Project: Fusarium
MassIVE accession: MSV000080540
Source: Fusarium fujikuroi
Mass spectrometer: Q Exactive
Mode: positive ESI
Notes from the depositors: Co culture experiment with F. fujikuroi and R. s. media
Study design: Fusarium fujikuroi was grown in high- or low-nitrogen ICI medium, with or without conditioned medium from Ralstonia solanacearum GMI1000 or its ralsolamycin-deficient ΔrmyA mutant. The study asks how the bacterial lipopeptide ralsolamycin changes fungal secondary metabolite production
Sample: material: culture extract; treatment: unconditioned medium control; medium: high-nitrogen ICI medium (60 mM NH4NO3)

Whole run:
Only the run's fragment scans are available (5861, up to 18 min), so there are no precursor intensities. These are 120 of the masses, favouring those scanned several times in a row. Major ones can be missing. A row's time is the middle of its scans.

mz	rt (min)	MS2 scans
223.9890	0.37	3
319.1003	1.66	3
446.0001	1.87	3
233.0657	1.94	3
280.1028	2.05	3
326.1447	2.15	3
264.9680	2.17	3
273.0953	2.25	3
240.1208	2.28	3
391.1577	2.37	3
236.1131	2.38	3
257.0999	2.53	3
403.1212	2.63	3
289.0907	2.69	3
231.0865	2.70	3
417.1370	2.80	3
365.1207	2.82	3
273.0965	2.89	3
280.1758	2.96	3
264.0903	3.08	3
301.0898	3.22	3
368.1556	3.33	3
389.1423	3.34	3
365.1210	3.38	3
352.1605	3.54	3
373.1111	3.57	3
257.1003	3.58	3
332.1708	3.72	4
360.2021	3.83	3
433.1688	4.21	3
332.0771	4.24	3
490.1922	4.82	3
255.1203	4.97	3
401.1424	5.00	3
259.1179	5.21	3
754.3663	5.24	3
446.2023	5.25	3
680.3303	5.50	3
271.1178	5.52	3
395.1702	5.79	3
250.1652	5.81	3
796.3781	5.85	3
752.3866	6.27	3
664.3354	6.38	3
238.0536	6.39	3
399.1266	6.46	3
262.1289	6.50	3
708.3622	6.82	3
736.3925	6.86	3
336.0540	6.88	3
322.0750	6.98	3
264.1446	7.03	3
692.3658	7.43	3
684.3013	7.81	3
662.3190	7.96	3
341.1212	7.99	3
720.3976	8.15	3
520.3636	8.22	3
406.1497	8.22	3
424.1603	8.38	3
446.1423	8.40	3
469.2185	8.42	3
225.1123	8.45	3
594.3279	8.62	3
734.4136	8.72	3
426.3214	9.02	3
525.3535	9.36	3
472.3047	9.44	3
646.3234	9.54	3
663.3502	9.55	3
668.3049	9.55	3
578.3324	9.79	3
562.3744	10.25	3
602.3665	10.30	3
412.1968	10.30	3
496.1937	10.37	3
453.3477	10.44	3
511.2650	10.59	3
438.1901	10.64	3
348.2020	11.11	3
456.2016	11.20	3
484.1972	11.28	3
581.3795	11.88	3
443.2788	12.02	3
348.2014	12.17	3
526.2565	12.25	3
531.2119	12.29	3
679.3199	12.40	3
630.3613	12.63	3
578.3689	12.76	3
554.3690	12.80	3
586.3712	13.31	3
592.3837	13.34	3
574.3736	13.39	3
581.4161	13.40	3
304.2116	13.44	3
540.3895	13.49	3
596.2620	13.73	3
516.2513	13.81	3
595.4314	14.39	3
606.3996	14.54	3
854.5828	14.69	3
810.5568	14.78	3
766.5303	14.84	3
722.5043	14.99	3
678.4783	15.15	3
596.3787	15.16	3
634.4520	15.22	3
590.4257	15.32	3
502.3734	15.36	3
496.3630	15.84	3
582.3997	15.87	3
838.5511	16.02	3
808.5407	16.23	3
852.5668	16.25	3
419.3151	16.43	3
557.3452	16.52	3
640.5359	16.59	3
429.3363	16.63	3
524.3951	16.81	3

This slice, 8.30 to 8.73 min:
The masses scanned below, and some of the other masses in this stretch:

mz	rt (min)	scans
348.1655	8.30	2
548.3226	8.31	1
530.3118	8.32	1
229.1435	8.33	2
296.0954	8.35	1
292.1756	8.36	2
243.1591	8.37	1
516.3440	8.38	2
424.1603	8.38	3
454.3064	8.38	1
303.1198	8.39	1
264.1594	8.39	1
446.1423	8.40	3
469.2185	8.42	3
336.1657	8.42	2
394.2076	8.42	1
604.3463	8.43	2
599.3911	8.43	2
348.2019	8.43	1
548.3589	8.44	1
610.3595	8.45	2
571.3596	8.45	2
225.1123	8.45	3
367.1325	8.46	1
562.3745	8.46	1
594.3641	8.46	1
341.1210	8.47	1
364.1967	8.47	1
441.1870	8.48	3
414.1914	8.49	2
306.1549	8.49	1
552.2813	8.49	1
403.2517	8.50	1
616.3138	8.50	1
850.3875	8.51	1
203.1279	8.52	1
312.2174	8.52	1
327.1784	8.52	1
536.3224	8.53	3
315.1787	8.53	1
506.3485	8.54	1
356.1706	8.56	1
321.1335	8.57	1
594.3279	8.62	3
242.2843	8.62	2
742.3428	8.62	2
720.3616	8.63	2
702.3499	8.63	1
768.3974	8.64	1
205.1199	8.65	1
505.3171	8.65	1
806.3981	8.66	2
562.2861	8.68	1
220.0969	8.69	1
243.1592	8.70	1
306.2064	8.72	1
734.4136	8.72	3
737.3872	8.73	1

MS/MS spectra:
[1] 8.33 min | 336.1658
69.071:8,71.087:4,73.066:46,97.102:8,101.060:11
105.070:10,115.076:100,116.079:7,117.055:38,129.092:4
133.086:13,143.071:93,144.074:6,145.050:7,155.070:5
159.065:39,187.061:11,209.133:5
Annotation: Likely formula C14H22O8 ([M+NH4]+, ion C14H26NO8+).
Peak assignments: 187.061 C8H11O5+ | 159.065 C7H11O4+ | 155.070 C8H11O3+ | 145.050 C6H9O4+ | 133.086 C6H13O3+ | 129.092 C7H13O2+ | 117.055 C5H9O3+ | 115.076 C6H11O2+ | 105.070 C8H9+ | 101.060 C5H9O2+ | 97.102 C7H13+ | 73.066 C4H9O+ | 71.087 C5H11+ | 69.071 C5H9+

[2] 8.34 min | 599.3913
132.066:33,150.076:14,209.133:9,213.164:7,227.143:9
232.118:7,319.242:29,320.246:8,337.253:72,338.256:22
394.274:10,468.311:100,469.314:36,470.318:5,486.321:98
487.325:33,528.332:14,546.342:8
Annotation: Likely formula C31H51NO9 ([M+NH4]+, ion C31H55N2O9+). Class: Steroids and steroid derivatives.
Peak assignments: 546.342 C31H48NO7+ | 528.332 C31H46NO6+ | 486.321 C29H44NO5+ | 468.311 C29H42NO4+ | 319.242 C24H31+ | 232.118 C10H18NO5+ | 227.143 C16H19O+ | 213.164 C16H21+ | 209.133 C16H17+ | 150.076 C5H12NO4+ | 132.066 C5H10NO3+
Ranked candidates for C31H51NO9 [M+NH4]+: CC(=O)OC1CCC2(C)C(C1)CC(O)C1C2CC(O)C2(C)C(C(C)CCC(=O)NCC(=O)OCC(O)CO)CCC12 (in silico) 0.06 | CC(=O)OC1CC2CC(O)CCC2(C)C2CC(O)C3(C)C(C(C)CCC(=O)NCC(=O)OCC(O)CO)CCC3C12 (in silico) 0.05 | none of these 0.89

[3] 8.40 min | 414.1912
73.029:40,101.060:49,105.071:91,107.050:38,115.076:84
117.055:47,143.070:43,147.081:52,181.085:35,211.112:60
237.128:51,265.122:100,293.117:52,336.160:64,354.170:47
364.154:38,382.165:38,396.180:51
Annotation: Likely formula C23H27NO6 ([M+H]+, ion C23H28NO6+).
Peak assignments: 396.180 C23H26NO5+ | 382.165 C22H24NO5+ | 364.154 C22H22NO4+ | 354.170 C21H24NO4+ | 336.160 C21H22NO3+ | 293.117 C19H17O3+ | 265.122 C18H17O2+ | 237.128 C17H17O+ | 211.112 C15H15O+ | 181.085 C10H13O3+ | 147.081 C10H11O+ | 117.055 C5H9O3+ | 115.076 C6H11O2+ | 107.050 C7H7O+ | 105.071 C8H9+ | 101.060 C5H9O2+ | 73.029 C3H5O2+

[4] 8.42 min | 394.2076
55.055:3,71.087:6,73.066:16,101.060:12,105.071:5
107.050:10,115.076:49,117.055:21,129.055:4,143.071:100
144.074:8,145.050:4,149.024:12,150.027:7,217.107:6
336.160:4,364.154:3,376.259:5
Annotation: Best ion formula, uncertain: C17H32NO9+.
Peak assignments: 217.107 C10H17O5+ | 149.024 C8H5O3+ | 117.055 C5H9O3+ | 115.076 C6H11O2+ | 107.050 C7H7O+ | 105.071 C8H9+ | 101.060 C5H9O2+ | 73.066 C4H9O+ | 71.087 C5H11+

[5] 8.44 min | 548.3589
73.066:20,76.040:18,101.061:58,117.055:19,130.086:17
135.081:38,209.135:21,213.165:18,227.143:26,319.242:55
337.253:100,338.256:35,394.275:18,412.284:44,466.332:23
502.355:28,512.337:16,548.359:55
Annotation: Precursor loses CH2O2 to 502.355. Low-mass fragments fit 135.081 C9H11O+, 117.055 C5H9O3+, 101.061 C5H9O2+, 73.066 C4H9O+. Formula: undetermined. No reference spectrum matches.

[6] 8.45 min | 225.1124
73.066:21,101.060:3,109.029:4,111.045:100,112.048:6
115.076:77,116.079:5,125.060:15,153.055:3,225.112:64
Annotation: Likely formula C12H16O4 ([M+H]+, ion C12H17O4+).
Peak assignments: 225.112 C12H17O4+ precursor | 125.060 C7H9O2+ | 115.076 C6H11O2+ | 111.045 C6H7O2+ | 73.066 C4H9O+

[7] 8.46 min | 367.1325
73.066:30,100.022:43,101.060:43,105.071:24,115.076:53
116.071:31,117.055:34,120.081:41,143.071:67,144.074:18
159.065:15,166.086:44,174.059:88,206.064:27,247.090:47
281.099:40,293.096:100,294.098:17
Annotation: Low-mass fragments fit 120.081 C8H10N+, 117.055 C5H9O3+, 116.071 C5H10NO2+, 115.076 C6H11O2+, 105.071 C8H9+, 101.060 C5H9O2+. Often a marker: 120.081 (phenylalanine immonium); isomers are possible. Formula candidates: C17H23N2O5S+ 0.44. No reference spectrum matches.

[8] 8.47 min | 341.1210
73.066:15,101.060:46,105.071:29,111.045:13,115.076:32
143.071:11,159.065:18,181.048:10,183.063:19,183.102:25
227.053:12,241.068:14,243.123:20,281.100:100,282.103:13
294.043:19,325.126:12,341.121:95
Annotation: Likely formula C14H22O8 ([M+Na]+, ion C14H22NaO8+).
Peak assignments: 341.121 C14H22NaO8+ precursor | 281.100 C12H18NaO6+ | 243.123 C12H19O5+ | 241.068 C9H14NaO6+ | 227.053 C8H12NaO6+ | 183.102 C10H15O3+ | 183.063 C7H12NaO4+ | 181.048 C7H10NaO4+ | 159.065 C7H11O4+ | 115.076 C6H11O2+ | 111.045 C6H7O2+ | 105.071 C8H9+ | 101.060 C5H9O2+ | 73.066 C4H9O+

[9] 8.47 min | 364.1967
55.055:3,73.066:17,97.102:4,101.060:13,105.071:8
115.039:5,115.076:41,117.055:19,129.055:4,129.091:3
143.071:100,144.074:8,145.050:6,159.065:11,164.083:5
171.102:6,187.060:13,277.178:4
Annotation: Likely formula C16H26O8 ([M+NH4]+, ion C16H30NO8+).
Peak assignments: 187.060 C8H11O5+ | 171.102 C9H15O3+ | 159.065 C7H11O4+ | 145.050 C6H9O4+ | 129.055 C6H9O3+ | 117.055 C5H9O3+ | 115.076 C6H11O2+ | 115.039 C5H7O3+ | 105.071 C8H9+ | 101.060 C5H9O2+ | 73.066 C4H9O+

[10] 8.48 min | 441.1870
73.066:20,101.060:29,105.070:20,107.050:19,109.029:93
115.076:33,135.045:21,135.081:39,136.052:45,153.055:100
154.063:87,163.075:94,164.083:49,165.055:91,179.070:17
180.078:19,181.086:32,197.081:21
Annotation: Low-mass fragments fit 135.081 C9H11O+, 115.076 C6H11O2+, 109.029 C6H5O2+, 107.050 C7H7O+, 105.070 C8H9+, 101.060 C5H9O2+, 73.066 C4H9O+. Formula candidates: C18H34O10P+ 0.39; C20H29N2O9+ 0.16. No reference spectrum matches.

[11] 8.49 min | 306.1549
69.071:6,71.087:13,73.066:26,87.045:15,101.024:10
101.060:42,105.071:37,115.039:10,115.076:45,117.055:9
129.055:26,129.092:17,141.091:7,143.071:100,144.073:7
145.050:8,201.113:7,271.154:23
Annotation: Best ion formula, uncertain: C13H24NO7+.
Peak assignments: 201.113 C10H17O4+ | 145.050 C6H9O4+ | 141.091 C8H13O2+ | 129.092 C7H13O2+ | 129.055 C6H9O3+ | 117.055 C5H9O3+ | 115.076 C6H11O2+ | 115.039 C5H7O3+ | 105.071 C8H9+ | 101.060 C5H9O2+ | 101.024 C4H5O3+ | 87.045 C4H7O2+ | 73.066 C4H9O+ | 71.087 C5H11+ | 69.071 C5H9+

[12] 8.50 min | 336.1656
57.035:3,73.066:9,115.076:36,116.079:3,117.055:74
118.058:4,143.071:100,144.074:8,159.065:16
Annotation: Likely formula C14H22O8 ([M+NH4]+, ion C14H26NO8+).
Peak assignments: 159.065 C7H11O4+ | 117.055 C5H9O3+ | 115.076 C6H11O2+ | 73.066 C4H9O+

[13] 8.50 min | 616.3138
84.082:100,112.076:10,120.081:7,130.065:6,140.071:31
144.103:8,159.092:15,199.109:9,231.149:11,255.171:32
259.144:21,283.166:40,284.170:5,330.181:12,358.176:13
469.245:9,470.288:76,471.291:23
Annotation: Low-mass fragments fit 159.092 C10H11N2+, 144.103 C7H14NO2+, 140.071 C7H10NO2+, 130.065 C9H8N+, 120.081 C8H10N+, 112.076 C6H10NO+, 84.082 C5H10N+. Often a marker: 84.082 (lysine or pipecolate immonium); isomers are possible. Formula: undetermined. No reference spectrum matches.

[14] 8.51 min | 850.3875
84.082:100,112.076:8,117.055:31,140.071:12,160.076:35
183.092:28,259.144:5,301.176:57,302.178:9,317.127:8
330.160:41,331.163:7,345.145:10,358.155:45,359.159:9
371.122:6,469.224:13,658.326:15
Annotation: Low-mass fragments fit 140.071 C7H10NO2+, 117.055 C5H9O3+, 112.076 C6H10NO+, 84.082 C5H10N+. Often a marker: 84.082 (lysine or pipecolate immonium); isomers are possible. Formula: undetermined. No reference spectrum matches.

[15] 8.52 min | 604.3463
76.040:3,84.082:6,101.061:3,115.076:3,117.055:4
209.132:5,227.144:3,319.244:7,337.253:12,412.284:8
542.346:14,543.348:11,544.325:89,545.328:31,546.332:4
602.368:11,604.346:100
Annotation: Elutes with scan 2, and together they fit one molecule, C31H51NO9, as [M+NH4]+ there and [M+Na]+ here. The ion is then C31H51NNaO9+.
Peak assignments: 604.346 C31H51NNaO9+ precursor | 544.325 C29H47NNaO7+ | 542.346 C30H49NNaO6+ | 337.253 C24H33O+ | 319.244 C24H31+ | 209.132 C16H17+ | 117.055 C5H9O3+ | 84.082 C5H10N+

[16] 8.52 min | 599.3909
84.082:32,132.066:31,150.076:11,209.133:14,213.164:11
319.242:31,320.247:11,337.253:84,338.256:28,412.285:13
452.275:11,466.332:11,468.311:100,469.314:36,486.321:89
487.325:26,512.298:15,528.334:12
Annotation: Likely formula C31H51NO9 ([M+NH4]+, ion C31H55N2O9+). Class: Steroids and steroid derivatives.
Peak assignments: 528.334 C31H46NO6+ | 512.298 C27H44O9+• | 486.321 C29H44NO5+ | 468.311 C29H42NO4+ | 466.332 C30H44NO3+ | 319.242 C24H31+ | 213.164 C16H21+ | 209.133 C16H17+ | 150.076 C5H12NO4+ | 132.066 C5H10NO3+ | 84.082 C5H10N+
Ranked candidates for C31H51NO9 [M+NH4]+: CC(=O)OC1CCC2(C)C(C1)CC(O)C1C2CC(O)C2(C)C(C(C)CCC(=O)NCC(=O)OCC(O)CO)CCC12 (in silico) 0.06 | CC(=O)OC1CC2CC(O)CCC2(C)C2CC(O)C3(C)C(C(C)CCC(=O)NCC(=O)OCC(O)CO)CCC3C12 (in silico) 0.05 | none of these 0.89

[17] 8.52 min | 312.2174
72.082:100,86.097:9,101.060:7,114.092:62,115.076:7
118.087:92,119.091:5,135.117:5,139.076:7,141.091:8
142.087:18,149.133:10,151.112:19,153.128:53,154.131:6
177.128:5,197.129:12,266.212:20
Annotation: Likely formula C17H29NO4 ([M+H]+, ion C17H30NO4+). Class: Carboxylic acids and derivatives.
Peak assignments: 266.212 C16H28NO2+ | 177.128 C12H17O+ | 153.128 C10H17O+ | 151.112 C10H15O+ | 149.133 C11H17+ | 142.087 C7H12NO2+ | 141.091 C8H13O2+ | 139.076 C8H11O2+ | 135.117 C10H15+ | 118.087 C5H12NO2+ | 115.076 C6H11O2+ | 114.092 C6H12NO+ | 101.060 C5H9O2+ | 86.097 C5H12N+ | 72.082 C4H10N+
Ranked candidates for C17H29NO4 [M+H]+: CCCCCC1C(=O)CCC1CC(=O)NC(C(=O)O)C(C)C (in silico) 0.19 | none of these 0.81

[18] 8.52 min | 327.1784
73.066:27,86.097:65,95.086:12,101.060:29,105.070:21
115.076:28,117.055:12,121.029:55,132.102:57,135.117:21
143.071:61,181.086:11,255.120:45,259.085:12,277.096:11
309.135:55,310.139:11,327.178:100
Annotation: Low-mass fragments fit 135.117 C10H15+, 132.102 C6H14NO2+, 117.055 C5H9O3+, 115.076 C6H11O2+, 105.070 C8H9+, 101.060 C5H9O2+, 95.086 C7H11+, 86.097 C5H12N+. Often a marker: 86.097 (leucine or isoleucine immonium); isomers are possible. Formula: undetermined. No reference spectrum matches.

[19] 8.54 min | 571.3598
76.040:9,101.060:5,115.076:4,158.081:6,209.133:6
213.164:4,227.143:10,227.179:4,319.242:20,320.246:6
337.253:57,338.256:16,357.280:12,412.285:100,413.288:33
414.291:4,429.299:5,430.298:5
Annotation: Best ion formula, uncertain: C29H51N2O9+.

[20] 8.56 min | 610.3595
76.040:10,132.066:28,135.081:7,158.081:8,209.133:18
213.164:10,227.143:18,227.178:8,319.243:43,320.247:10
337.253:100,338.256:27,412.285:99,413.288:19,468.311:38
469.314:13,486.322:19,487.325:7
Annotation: Low-mass fragments fit 135.081 C9H11O+, 132.066 C5H10NO3+. Formula: undetermined. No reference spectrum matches.

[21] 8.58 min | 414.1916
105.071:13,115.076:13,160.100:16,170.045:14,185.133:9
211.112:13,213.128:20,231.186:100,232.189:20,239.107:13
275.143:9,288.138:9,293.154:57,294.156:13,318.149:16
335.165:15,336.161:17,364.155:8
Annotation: Likely formula C23H27NO6 ([M+H]+, ion C23H28NO6+). A better scan would help confirm this.
Peak assignments: 364.155 C22H22NO4+ | 336.161 C21H22NO3+ | 335.165 C22H23O3+ | 318.149 C21H20NO2+ | 293.154 C20H21O2+ | 288.138 C20H18NO+ | 275.143 C20H19O+ | 239.107 C16H15O2+ | 213.128 C15H17O+ | 211.112 C15H15O+ | 185.133 C14H17+ | 170.045 C7H8NO4+ | 115.076 C6H11O2+ | 105.071 C8H9+

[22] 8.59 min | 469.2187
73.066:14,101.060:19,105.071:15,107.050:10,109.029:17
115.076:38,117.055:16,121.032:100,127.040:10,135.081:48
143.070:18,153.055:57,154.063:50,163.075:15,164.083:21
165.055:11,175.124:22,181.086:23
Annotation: Best ion formula, uncertain: C25H34NaO7+.
Peak assignments: 181.086 C10H13O3+ | 165.055 C9H9O3+ | 164.083 C10H12O2+• | 163.075 C10H11O2+ | 154.063 C8H10O3+• | 153.055 C8H9O3+ | 135.081 C9H11O+ | 127.040 C6H7O3+ | 117.055 C5H9O3+ | 115.076 C6H11O2+ | 109.029 C6H5O2+ | 107.050 C7H7O+ | 105.071 C8H9+ | 101.060 C5H9O2+ | 73.066 C4H9O+

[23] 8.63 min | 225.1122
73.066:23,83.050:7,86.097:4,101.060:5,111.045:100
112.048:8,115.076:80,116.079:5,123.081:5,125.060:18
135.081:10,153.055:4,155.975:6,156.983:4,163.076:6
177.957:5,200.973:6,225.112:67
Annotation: Likely formula C12H16O4 ([M+H]+, ion C12H17O4+).
Peak assignments: 225.112 C12H17O4+ precursor | 163.076 C10H11O2+ | 135.081 C9H11O+ | 125.060 C7H9O2+ | 123.081 C8H11O+ | 115.076 C6H11O2+ | 111.045 C6H7O2+ | 101.060 C5H9O2+ | 83.050 C5H7O+ | 73.066 C4H9O+

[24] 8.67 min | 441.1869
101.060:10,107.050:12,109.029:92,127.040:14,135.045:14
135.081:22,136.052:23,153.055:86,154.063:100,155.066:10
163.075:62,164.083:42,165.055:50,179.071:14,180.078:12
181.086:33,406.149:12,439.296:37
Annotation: Low-mass fragments fit 135.081 C9H11O+, 127.040 C6H7O3+, 109.029 C6H5O2+, 107.050 C7H7O+, 101.060 C5H9O2+. Formula candidates: C20H29N2O9+ 0.31; C18H34O10P+ 0.29. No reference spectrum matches.

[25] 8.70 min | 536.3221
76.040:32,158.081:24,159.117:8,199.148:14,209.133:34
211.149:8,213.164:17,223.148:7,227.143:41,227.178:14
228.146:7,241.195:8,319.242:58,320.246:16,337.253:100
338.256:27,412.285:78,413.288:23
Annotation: Low-mass fragments fit 159.117 C12H15+, 76.040 C2H6NO2+. Formula: undetermined. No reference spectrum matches.

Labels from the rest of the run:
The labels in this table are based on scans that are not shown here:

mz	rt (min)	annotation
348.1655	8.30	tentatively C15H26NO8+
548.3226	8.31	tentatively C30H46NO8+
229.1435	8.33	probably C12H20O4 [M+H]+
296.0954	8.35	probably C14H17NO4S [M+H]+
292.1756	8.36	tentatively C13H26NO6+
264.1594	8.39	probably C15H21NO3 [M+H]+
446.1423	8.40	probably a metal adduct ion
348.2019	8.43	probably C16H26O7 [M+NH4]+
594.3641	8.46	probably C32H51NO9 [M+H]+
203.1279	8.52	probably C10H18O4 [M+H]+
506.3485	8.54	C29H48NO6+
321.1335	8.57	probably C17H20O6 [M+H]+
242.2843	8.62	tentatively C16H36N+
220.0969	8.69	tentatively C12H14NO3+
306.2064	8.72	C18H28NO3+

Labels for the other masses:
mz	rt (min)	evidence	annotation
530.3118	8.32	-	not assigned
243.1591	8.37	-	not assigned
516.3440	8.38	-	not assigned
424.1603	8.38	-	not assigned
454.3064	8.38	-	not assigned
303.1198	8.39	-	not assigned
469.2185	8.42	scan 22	tentatively C25H34NaO7+
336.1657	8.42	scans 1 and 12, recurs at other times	probably C14H22O8 [M+NH4]+ (perhaps background, or a peak's tail)
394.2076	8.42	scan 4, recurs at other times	tentatively C17H32NO9+ (perhaps background, or a peak's tail)
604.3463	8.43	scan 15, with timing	probably [M+Na]+ of the molecule that gives 599.3911 (C31H51NO9)
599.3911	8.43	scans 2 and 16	probably C31H51NO9 [M+NH4]+
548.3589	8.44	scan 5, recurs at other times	not assigned (perhaps background, or a peak's tail)
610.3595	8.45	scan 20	not assigned
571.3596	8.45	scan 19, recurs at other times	tentatively C29H51N2O9+ (perhaps background, or a peak's tail)
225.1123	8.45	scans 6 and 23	probably C12H16O4 [M+H]+
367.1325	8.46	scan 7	not assigned
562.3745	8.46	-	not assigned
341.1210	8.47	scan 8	probably C14H22O8 [M+Na]+
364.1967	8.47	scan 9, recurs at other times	probably C16H26O8 [M+NH4]+ (perhaps background, or a peak's tail)
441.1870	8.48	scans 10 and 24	not assigned
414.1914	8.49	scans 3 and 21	probably C23H27NO6 [M+H]+
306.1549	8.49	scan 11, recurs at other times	tentatively C13H24NO7+ (perhaps background, or a peak's tail)
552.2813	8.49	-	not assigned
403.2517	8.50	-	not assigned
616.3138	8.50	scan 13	not assigned
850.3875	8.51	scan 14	not assigned
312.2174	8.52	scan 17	probably C17H29NO4 [M+H]+
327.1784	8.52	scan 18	not assigned
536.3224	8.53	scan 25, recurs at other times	not assigned (perhaps background, or a peak's tail)
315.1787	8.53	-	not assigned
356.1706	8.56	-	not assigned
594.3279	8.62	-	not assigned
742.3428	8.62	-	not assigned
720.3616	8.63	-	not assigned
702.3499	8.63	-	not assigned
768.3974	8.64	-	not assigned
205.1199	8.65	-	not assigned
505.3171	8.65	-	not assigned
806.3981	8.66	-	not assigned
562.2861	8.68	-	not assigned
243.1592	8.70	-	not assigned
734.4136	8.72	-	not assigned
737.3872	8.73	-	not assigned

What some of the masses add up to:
- At 8.43 min, 2 masses probably come from one molecule, C31H51NO9: 599.3911 [M+NH4]+ and 604.3463 [M+Na]+.